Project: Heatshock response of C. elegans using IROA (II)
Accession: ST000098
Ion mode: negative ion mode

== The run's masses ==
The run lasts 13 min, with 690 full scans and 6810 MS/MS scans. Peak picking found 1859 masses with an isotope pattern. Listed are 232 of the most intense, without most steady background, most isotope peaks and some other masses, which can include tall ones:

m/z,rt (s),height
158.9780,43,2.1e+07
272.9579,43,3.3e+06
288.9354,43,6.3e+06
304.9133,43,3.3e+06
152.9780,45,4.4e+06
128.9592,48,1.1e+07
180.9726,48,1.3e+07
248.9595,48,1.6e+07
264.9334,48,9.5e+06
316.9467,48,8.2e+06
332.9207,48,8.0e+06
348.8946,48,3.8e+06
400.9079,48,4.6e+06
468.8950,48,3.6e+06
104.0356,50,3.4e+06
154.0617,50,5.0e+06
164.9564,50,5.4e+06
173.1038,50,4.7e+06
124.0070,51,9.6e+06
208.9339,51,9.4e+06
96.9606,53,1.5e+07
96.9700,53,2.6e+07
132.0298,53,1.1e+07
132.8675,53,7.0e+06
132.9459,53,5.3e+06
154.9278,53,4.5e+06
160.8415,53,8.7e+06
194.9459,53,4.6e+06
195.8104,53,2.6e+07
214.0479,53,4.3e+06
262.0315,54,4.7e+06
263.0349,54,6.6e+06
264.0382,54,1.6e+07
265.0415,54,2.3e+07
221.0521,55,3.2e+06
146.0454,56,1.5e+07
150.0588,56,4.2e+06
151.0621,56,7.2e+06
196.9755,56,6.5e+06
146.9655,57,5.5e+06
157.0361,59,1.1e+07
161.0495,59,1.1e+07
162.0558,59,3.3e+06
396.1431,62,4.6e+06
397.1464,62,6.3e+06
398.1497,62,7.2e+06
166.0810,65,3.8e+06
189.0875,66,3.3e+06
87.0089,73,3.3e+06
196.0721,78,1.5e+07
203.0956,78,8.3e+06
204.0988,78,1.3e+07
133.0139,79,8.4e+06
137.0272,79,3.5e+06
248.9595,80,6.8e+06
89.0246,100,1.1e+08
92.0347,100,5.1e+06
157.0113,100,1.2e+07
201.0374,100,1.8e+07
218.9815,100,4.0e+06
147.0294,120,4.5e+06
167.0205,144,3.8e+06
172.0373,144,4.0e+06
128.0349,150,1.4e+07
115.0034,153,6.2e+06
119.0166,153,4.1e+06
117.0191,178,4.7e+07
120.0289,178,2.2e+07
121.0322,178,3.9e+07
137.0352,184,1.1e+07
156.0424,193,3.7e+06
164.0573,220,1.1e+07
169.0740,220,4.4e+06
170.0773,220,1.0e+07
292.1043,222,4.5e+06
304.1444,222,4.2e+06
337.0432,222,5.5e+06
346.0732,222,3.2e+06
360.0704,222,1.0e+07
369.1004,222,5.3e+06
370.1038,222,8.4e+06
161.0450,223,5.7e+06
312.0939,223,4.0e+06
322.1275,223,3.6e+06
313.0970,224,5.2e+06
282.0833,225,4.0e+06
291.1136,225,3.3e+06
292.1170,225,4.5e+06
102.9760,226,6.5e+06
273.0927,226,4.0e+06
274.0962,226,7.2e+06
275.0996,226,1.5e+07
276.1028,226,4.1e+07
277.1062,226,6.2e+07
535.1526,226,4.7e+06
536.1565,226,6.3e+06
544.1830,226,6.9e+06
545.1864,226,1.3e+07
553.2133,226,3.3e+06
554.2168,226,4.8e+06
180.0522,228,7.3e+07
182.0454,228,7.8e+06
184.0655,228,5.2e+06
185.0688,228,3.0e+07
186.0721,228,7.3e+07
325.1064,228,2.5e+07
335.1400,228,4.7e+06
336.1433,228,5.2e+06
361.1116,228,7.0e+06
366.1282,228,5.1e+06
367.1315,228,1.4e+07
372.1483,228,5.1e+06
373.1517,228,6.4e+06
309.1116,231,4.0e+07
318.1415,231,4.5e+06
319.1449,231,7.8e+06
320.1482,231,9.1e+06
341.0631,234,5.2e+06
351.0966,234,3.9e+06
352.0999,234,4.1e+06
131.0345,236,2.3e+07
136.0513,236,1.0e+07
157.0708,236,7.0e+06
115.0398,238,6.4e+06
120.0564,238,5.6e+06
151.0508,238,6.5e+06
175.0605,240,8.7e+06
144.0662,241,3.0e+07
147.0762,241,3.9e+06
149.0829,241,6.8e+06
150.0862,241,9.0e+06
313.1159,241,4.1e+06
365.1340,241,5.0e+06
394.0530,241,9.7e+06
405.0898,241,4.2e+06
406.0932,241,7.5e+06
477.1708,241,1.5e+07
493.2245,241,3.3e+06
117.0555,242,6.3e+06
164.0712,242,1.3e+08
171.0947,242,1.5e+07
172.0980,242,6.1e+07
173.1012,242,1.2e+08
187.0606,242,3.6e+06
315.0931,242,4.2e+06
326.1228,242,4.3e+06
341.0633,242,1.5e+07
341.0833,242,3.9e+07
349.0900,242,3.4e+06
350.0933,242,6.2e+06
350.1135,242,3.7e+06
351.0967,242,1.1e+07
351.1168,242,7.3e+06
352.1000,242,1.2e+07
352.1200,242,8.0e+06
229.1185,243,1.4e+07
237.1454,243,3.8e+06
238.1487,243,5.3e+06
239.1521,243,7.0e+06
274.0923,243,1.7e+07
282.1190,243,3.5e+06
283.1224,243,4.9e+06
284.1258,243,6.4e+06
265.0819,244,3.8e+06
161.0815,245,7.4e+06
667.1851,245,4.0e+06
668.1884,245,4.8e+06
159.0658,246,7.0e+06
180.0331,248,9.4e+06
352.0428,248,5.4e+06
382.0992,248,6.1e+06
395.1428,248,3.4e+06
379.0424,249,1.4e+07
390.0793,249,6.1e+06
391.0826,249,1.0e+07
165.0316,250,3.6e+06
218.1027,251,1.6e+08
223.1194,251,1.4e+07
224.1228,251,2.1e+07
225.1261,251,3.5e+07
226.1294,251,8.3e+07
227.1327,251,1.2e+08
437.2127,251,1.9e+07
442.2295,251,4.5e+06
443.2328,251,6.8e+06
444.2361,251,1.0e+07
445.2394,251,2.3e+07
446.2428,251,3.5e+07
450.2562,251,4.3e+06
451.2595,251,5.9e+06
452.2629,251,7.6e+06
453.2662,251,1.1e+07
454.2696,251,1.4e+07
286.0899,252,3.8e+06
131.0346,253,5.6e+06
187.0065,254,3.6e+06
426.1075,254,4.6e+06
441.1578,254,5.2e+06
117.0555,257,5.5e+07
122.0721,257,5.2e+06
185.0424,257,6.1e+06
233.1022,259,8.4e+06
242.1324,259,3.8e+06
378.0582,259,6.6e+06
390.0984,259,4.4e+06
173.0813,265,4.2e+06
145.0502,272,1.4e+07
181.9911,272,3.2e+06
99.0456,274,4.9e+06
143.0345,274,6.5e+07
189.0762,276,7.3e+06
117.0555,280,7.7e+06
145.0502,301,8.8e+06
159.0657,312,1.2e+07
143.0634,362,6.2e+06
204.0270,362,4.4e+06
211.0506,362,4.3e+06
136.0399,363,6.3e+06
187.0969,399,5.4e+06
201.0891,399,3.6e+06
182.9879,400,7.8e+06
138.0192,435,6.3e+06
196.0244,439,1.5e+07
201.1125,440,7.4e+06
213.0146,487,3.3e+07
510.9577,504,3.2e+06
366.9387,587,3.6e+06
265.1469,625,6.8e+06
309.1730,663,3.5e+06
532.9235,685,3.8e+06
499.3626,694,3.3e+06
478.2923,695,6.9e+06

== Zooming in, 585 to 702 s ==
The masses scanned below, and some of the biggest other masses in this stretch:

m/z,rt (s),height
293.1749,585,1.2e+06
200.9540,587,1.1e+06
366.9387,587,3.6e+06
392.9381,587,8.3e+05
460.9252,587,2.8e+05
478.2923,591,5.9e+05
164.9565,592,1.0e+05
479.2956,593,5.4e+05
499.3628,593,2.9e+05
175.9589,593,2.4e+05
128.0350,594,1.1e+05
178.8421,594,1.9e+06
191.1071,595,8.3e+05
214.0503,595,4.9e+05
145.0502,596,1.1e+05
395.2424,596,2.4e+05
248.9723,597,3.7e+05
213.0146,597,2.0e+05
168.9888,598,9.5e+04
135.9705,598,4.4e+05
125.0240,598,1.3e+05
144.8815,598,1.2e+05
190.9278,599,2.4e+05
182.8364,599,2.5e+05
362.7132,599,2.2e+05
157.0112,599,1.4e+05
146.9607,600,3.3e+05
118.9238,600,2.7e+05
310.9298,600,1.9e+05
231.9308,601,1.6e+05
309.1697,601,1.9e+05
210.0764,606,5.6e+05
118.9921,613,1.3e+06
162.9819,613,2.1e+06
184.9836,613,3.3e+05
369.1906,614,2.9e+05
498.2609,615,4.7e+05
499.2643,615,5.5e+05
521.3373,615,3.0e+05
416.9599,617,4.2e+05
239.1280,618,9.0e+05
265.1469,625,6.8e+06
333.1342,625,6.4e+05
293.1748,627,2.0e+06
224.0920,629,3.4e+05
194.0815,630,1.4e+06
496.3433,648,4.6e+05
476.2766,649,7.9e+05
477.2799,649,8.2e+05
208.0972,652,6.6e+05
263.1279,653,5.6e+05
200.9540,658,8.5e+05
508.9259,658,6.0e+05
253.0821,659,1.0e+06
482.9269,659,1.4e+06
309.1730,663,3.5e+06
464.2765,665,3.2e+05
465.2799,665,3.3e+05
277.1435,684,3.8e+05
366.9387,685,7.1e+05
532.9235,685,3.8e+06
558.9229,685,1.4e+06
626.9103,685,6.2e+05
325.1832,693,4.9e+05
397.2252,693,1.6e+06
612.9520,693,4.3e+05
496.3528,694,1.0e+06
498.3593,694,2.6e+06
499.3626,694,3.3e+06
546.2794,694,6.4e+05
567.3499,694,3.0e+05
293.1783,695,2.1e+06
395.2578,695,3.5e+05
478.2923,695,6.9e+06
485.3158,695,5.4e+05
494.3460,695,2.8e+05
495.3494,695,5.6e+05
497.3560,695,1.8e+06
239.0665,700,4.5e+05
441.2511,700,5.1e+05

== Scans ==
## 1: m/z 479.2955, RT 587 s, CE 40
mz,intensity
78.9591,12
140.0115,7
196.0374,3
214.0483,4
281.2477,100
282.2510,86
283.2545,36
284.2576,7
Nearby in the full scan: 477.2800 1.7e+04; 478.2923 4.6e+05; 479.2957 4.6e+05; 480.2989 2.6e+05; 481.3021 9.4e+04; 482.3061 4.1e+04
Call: The ion is C23H45NO7P-. What was isolated is the M+1 isotope of that ion.

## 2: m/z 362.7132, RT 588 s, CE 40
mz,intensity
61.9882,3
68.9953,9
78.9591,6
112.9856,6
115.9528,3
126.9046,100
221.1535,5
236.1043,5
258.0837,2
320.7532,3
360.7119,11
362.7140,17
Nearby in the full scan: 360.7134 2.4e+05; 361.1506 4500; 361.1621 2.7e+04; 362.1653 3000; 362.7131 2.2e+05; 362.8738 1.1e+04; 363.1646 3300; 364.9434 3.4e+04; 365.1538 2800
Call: Likely inorganic or metal-containing ion.

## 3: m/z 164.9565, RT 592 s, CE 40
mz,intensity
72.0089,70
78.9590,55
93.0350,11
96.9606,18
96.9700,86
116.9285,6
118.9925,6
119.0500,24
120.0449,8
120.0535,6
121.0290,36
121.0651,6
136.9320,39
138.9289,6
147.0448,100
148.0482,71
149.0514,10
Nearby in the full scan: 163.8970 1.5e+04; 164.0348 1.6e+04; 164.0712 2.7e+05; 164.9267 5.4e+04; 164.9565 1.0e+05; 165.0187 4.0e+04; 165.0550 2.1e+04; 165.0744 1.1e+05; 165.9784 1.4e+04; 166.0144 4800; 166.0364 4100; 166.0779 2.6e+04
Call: Formula: undetermined. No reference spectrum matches. The spectrum may be mixed.

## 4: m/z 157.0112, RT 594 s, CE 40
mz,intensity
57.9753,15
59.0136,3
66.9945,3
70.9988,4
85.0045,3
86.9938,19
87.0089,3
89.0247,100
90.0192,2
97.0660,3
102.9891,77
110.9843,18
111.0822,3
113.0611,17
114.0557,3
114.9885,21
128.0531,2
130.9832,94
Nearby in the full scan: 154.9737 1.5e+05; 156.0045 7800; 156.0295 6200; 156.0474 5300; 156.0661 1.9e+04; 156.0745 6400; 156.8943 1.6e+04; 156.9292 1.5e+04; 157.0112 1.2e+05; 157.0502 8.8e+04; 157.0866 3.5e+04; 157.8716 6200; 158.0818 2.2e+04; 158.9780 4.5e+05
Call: Tentative composition C4H6NaO5-. Another ion of the same compound would help confirm this. Some main peaks are unassigned, so the spectrum may be mixed. The spectrum may be mixed.

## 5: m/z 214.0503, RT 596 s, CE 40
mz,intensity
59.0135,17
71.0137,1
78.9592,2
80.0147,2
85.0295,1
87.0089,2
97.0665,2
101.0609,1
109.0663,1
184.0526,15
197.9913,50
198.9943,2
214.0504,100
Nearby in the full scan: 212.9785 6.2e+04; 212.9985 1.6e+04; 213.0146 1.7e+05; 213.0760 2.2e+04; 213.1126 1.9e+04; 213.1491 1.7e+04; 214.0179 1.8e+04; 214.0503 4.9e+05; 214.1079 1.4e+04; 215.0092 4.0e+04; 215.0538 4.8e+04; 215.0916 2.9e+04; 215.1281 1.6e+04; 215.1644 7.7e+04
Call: Likely formula C12H9NO3 ([M-H]-, ion C12H8NO3-).

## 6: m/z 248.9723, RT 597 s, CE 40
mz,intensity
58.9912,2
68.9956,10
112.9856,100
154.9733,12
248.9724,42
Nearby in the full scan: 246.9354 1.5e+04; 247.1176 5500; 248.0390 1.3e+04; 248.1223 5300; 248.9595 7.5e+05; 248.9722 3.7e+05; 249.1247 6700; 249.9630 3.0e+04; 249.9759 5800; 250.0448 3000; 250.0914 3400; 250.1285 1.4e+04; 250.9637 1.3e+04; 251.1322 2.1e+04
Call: Likely inorganic or metal-containing ion. This scan alone may not settle the call. The spectrum may be mixed.

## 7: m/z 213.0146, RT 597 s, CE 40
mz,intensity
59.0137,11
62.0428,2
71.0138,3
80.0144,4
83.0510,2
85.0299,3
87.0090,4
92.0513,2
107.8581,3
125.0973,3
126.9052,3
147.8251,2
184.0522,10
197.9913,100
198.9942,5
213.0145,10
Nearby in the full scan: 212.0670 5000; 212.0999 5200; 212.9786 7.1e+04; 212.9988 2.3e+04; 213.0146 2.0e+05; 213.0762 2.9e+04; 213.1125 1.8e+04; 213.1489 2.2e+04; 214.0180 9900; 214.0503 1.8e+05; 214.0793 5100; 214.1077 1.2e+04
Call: Peaks explained: 87.0090 C3H3O3-, 80.0144 C4H2NO-. Likely formula C7H6N2O6 ([M-H]-, ion C7H5N2O6-).
Ranked candidates for C7H6N2O6 [M-H]-: 0.10 2-Methoxy-4,6-dinitrophenol, COc1cc([N+](=O)[O-])cc([N+](=O)[O-])c1O | 0.06 3,5-dinitroguaiacol, COc1c(O)cc([N+](=O)[O-])cc1[N+](=O)[O-] | 0.04 2-methoxy-3,4-dinitrophenol, COc1c(O)ccc([N+](=O)[O-])c1[N+](=O)[O-] | 0.80 none of these

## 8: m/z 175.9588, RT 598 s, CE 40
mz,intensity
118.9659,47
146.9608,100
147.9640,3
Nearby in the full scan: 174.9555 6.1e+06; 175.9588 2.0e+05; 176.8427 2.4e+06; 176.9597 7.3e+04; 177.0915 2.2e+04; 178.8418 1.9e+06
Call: Likely inorganic or metal-containing ion.

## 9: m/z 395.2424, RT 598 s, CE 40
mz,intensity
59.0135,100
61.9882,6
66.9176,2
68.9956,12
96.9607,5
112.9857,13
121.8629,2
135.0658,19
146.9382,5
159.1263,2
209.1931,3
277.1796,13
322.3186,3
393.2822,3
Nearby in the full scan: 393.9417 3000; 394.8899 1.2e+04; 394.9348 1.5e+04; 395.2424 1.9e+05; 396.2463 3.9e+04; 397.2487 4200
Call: Candidate ion formulas, none certain: C22H35O6-, score 0.70. The first would be C22H36O6 as [M-H]-. If C22H35O6-: peaks explained: 135.0658 C5H11O4-, 59.0135 C2H3O2-. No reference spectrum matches.

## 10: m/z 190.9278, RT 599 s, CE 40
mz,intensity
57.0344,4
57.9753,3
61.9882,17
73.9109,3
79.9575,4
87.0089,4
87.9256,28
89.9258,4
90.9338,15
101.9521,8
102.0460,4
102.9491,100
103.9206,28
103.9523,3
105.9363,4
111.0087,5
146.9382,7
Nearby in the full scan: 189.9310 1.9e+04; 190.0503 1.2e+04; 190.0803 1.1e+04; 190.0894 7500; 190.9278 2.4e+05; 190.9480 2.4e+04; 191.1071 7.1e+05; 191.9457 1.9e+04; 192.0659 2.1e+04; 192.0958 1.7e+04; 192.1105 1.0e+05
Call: Likely inorganic or metal-containing ion. The spectrum may be mixed.

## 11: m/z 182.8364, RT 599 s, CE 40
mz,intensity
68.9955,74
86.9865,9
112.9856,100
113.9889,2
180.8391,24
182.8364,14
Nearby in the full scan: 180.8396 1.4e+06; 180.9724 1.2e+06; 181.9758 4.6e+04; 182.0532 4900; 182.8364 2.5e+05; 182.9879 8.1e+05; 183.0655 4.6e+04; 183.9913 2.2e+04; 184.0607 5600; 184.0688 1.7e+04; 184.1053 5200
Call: Likely inorganic or metal-containing ion. The spectrum may be mixed.

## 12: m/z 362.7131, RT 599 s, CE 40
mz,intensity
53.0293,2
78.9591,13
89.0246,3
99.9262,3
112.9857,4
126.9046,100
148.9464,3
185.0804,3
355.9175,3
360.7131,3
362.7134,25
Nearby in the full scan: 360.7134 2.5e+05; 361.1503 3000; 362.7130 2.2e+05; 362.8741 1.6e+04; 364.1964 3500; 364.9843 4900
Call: Likely inorganic or metal-containing ion.

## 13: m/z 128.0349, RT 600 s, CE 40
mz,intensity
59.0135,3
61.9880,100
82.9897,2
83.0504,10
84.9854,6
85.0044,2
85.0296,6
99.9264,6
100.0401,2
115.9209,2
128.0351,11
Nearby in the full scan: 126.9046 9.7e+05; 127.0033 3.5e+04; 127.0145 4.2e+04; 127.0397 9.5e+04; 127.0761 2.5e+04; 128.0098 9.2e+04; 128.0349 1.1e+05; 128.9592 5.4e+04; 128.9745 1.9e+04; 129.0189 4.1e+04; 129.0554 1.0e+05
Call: The ion is C5H6NO3-.

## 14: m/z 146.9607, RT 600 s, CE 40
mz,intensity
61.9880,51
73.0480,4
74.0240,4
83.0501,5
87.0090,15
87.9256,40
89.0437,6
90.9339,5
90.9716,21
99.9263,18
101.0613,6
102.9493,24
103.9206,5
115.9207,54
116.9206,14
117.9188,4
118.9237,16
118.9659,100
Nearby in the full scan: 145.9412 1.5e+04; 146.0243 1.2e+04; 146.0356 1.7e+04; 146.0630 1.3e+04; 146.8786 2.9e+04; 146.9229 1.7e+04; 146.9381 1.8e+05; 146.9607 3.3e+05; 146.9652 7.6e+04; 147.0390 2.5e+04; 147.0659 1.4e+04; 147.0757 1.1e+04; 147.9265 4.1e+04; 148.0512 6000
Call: Likely inorganic or metal-containing ion. The spectrum may be mixed.

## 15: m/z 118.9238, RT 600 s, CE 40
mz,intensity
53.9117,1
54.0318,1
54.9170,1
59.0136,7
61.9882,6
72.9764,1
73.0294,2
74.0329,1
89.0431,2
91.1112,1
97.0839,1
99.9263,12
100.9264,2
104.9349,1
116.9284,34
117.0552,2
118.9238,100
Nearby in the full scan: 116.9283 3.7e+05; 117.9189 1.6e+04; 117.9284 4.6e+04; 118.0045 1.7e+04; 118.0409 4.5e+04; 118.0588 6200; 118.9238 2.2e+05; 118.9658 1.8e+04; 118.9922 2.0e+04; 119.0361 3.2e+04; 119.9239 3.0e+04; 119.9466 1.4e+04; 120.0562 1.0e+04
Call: Likely inorganic or metal-containing ion.

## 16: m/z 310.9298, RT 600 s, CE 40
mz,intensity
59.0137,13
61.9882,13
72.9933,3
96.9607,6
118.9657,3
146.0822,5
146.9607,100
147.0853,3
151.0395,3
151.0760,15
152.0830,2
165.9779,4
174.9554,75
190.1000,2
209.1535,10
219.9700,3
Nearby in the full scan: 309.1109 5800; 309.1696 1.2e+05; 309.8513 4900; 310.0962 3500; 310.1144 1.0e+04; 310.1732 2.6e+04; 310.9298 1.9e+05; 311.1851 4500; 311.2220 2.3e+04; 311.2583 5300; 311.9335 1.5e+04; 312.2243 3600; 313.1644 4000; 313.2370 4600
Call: Likely inorganic or metal-containing ion.

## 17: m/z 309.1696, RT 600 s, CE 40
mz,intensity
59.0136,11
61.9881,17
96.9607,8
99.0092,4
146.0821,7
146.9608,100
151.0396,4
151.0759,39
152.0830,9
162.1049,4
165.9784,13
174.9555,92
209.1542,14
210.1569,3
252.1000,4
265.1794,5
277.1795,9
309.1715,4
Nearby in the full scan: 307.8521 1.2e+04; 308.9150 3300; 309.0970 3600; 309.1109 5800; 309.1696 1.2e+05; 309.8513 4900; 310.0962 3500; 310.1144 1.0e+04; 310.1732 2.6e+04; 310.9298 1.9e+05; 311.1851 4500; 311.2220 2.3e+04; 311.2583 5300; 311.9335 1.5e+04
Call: Tentative composition C17H25O5-. Some main peaks are unassigned, so the spectrum may be mixed.

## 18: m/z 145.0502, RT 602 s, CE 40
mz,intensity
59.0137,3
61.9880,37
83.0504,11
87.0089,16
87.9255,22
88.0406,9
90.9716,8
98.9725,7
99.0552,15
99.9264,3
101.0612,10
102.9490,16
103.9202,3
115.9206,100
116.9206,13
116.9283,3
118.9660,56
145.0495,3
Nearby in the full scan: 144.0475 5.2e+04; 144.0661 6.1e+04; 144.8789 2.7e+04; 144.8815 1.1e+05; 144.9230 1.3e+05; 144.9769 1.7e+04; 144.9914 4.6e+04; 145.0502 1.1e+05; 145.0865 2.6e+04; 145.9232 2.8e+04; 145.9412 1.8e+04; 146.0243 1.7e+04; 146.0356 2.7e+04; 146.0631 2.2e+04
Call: Tentative composition C6H9O4-. Some main peaks are unassigned, so the spectrum may be mixed. The spectrum may be mixed.

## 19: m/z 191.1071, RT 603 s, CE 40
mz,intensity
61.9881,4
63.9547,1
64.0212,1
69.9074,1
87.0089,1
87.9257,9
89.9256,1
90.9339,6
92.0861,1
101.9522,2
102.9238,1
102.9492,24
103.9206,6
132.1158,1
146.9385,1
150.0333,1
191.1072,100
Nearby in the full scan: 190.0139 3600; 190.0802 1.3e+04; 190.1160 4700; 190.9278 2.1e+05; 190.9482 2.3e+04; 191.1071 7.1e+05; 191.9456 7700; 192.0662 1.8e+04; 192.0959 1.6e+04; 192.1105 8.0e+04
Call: Tentative composition C12H15O2-.

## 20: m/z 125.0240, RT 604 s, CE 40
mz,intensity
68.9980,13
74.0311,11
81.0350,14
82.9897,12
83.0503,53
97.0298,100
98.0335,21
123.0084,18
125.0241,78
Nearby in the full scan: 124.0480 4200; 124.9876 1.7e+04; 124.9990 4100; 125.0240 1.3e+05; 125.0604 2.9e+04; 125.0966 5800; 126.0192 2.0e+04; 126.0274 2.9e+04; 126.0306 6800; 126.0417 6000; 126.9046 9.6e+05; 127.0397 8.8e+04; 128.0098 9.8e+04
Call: Precursor loses CO to 97.0298, CO2 to 81.0350. Formula: undetermined. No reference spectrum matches.

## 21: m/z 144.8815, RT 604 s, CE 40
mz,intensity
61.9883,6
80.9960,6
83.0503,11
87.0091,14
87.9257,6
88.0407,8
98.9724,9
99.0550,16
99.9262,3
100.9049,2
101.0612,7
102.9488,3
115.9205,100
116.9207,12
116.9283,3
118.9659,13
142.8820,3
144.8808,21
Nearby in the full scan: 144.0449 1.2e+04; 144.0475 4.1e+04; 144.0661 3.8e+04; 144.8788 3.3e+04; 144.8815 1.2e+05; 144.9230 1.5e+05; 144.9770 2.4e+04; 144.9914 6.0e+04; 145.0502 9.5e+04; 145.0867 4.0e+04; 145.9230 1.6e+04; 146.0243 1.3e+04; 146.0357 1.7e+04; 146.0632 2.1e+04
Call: Formula: undetermined. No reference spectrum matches. The spectrum may be mixed.

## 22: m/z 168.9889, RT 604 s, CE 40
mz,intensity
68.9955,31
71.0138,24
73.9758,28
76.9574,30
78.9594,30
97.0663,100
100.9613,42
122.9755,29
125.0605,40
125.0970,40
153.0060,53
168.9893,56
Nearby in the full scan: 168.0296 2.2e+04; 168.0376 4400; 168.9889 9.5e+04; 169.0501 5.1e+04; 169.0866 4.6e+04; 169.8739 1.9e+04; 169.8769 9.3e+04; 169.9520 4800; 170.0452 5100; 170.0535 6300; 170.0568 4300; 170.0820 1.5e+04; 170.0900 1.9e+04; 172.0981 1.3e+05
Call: Formula: undetermined. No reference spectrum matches. The spectrum may be mixed.

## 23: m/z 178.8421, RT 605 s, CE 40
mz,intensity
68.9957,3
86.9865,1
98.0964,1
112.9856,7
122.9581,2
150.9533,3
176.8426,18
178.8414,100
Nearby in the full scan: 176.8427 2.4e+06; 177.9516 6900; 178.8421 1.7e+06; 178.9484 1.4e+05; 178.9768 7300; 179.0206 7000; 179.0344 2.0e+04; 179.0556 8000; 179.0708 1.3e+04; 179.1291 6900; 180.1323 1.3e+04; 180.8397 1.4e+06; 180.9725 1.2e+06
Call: Likely inorganic or metal-containing ion.

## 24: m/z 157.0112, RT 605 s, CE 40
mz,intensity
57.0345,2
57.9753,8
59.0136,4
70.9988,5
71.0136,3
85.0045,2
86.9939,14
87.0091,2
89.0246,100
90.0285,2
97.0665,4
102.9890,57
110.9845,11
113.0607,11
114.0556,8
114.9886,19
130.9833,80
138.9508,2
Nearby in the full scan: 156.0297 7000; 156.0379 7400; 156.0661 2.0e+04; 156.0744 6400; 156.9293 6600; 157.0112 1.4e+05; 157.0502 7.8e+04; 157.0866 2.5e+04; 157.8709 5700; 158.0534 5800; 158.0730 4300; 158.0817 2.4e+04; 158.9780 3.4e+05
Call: Formula: undetermined. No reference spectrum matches.

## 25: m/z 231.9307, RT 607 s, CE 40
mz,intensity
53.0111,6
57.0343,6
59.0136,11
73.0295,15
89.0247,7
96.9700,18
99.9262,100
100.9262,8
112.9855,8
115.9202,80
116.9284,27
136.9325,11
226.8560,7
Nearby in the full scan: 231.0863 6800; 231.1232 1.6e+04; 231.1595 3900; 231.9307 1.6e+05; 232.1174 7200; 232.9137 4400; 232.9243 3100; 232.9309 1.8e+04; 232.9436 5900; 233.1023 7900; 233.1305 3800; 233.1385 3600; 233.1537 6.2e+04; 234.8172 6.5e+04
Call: Likely inorganic or metal-containing ion.

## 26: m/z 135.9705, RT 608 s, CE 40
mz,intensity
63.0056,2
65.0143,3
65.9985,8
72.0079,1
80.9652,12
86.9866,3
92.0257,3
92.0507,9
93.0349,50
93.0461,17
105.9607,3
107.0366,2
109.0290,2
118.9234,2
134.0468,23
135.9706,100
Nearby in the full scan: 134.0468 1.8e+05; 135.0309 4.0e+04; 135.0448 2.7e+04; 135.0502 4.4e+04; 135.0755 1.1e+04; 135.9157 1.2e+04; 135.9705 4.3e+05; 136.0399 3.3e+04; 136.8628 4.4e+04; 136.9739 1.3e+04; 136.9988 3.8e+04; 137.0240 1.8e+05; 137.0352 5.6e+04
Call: Likely formula C2H3NO4S ([M-H]-, ion C2H2NO4S-).

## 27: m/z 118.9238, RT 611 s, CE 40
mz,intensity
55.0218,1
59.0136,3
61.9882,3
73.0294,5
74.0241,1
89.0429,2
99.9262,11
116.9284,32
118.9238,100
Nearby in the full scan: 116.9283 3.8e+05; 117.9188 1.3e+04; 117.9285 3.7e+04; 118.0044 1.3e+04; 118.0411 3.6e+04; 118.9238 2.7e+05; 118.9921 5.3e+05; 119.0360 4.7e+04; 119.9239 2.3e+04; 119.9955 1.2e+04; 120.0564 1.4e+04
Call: Likely inorganic or metal-containing ion. The spectrum may be mixed.

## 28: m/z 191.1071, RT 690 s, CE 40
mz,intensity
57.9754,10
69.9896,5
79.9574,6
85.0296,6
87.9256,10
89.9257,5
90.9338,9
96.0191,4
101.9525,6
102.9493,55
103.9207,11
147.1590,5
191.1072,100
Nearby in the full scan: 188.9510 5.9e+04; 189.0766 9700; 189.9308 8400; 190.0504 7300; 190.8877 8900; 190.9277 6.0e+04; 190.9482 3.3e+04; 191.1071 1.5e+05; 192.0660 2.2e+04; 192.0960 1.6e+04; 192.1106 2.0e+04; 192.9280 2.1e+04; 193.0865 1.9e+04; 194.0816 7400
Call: Tentative composition C12H15O2-.

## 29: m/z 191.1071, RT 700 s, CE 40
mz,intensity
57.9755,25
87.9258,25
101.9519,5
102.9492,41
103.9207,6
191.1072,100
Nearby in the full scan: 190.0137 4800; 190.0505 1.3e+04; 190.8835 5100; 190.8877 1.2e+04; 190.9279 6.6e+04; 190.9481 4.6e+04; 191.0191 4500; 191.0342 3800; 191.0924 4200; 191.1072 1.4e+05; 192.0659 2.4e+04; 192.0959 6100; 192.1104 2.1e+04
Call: Tentative composition C12H15O2-. The spectrum may be mixed.

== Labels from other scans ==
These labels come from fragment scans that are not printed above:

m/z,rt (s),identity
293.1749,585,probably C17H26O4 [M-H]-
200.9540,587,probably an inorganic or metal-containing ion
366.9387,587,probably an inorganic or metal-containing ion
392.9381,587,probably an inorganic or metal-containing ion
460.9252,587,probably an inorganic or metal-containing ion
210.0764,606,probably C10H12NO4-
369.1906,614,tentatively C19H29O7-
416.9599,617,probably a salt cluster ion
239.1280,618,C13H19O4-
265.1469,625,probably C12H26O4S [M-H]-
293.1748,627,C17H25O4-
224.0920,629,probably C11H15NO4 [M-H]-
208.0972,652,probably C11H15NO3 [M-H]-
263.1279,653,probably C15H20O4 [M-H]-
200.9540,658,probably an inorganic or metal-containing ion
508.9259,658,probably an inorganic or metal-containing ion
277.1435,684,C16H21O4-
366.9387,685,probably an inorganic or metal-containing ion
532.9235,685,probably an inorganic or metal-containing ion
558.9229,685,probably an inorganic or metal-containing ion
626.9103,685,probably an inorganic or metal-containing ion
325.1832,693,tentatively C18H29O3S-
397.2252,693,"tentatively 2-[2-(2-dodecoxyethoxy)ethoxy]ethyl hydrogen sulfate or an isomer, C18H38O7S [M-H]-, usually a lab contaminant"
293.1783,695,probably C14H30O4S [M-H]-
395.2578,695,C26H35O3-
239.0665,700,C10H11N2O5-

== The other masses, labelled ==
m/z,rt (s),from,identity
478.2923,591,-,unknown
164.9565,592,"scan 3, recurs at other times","unknown (perhaps background, or a peak's tail)"
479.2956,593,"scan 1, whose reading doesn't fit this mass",unknown
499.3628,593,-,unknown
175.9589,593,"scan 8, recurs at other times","probably an inorganic or metal-containing ion (perhaps background, or a peak's tail)"
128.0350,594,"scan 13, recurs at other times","C5H6NO3- (perhaps background, or a peak's tail)"
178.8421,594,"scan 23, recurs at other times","probably an inorganic or metal-containing ion (perhaps background, or a peak's tail)"
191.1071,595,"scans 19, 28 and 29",tentatively C12H15O2-
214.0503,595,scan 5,probably C12H9NO3 [M-H]-
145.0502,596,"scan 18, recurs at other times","tentatively C6H9O4- (the spectrum may be mixed) (perhaps background, or a peak's tail)"
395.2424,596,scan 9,unknown
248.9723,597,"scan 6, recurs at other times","probably an inorganic or metal-containing ion (perhaps background, or a peak's tail)"
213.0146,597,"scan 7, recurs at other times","probably C7H6N2O6 [M-H]- (perhaps background, or a peak's tail)"
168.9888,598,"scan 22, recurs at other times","unknown (perhaps background, or a peak's tail)"
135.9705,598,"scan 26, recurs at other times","probably C2H3NO4S [M-H]- (perhaps background, or a peak's tail)"
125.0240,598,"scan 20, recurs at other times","unknown (perhaps background, or a peak's tail)"
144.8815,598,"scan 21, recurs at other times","unknown (perhaps background, or a peak's tail)"
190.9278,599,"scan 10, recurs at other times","probably an inorganic or metal-containing ion (perhaps background, or a peak's tail)"
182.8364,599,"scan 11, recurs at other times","probably an inorganic or metal-containing ion (perhaps background, or a peak's tail)"
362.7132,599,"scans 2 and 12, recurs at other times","probably an inorganic or metal-containing ion (perhaps background, or a peak's tail)"
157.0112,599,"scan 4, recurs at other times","tentatively C4H6NaO5- (the spectrum may be mixed) (perhaps background, or a peak's tail)"
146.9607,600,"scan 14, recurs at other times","probably an inorganic or metal-containing ion (perhaps background, or a peak's tail)"
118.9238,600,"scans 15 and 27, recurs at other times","probably an inorganic or metal-containing ion (perhaps background, or a peak's tail)"
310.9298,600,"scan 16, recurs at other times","probably an inorganic or metal-containing ion (perhaps background, or a peak's tail)"
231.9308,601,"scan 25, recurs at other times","probably an inorganic or metal-containing ion (perhaps background, or a peak's tail)"
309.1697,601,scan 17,tentatively C17H25O5- (the spectrum may be mixed)
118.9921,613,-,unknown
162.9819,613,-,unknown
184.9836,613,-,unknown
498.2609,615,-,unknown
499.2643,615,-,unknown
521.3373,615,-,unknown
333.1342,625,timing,probably [M-H+HCOONa]- of the molecule that gives 265.1469 (C12H26O4S)
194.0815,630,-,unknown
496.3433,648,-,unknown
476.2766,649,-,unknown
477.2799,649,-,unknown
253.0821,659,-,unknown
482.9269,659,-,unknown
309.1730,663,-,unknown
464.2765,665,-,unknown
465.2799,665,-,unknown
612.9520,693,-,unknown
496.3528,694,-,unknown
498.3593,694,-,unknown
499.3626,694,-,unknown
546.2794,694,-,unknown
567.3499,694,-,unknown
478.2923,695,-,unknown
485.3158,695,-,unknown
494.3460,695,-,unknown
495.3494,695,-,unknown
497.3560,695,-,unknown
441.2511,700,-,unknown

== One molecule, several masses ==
- At 625 s, 2 masses probably come from one molecule, C12H26O4S: 265.1469 [M-H]- and 333.1342 [M-H+HCOONa]-.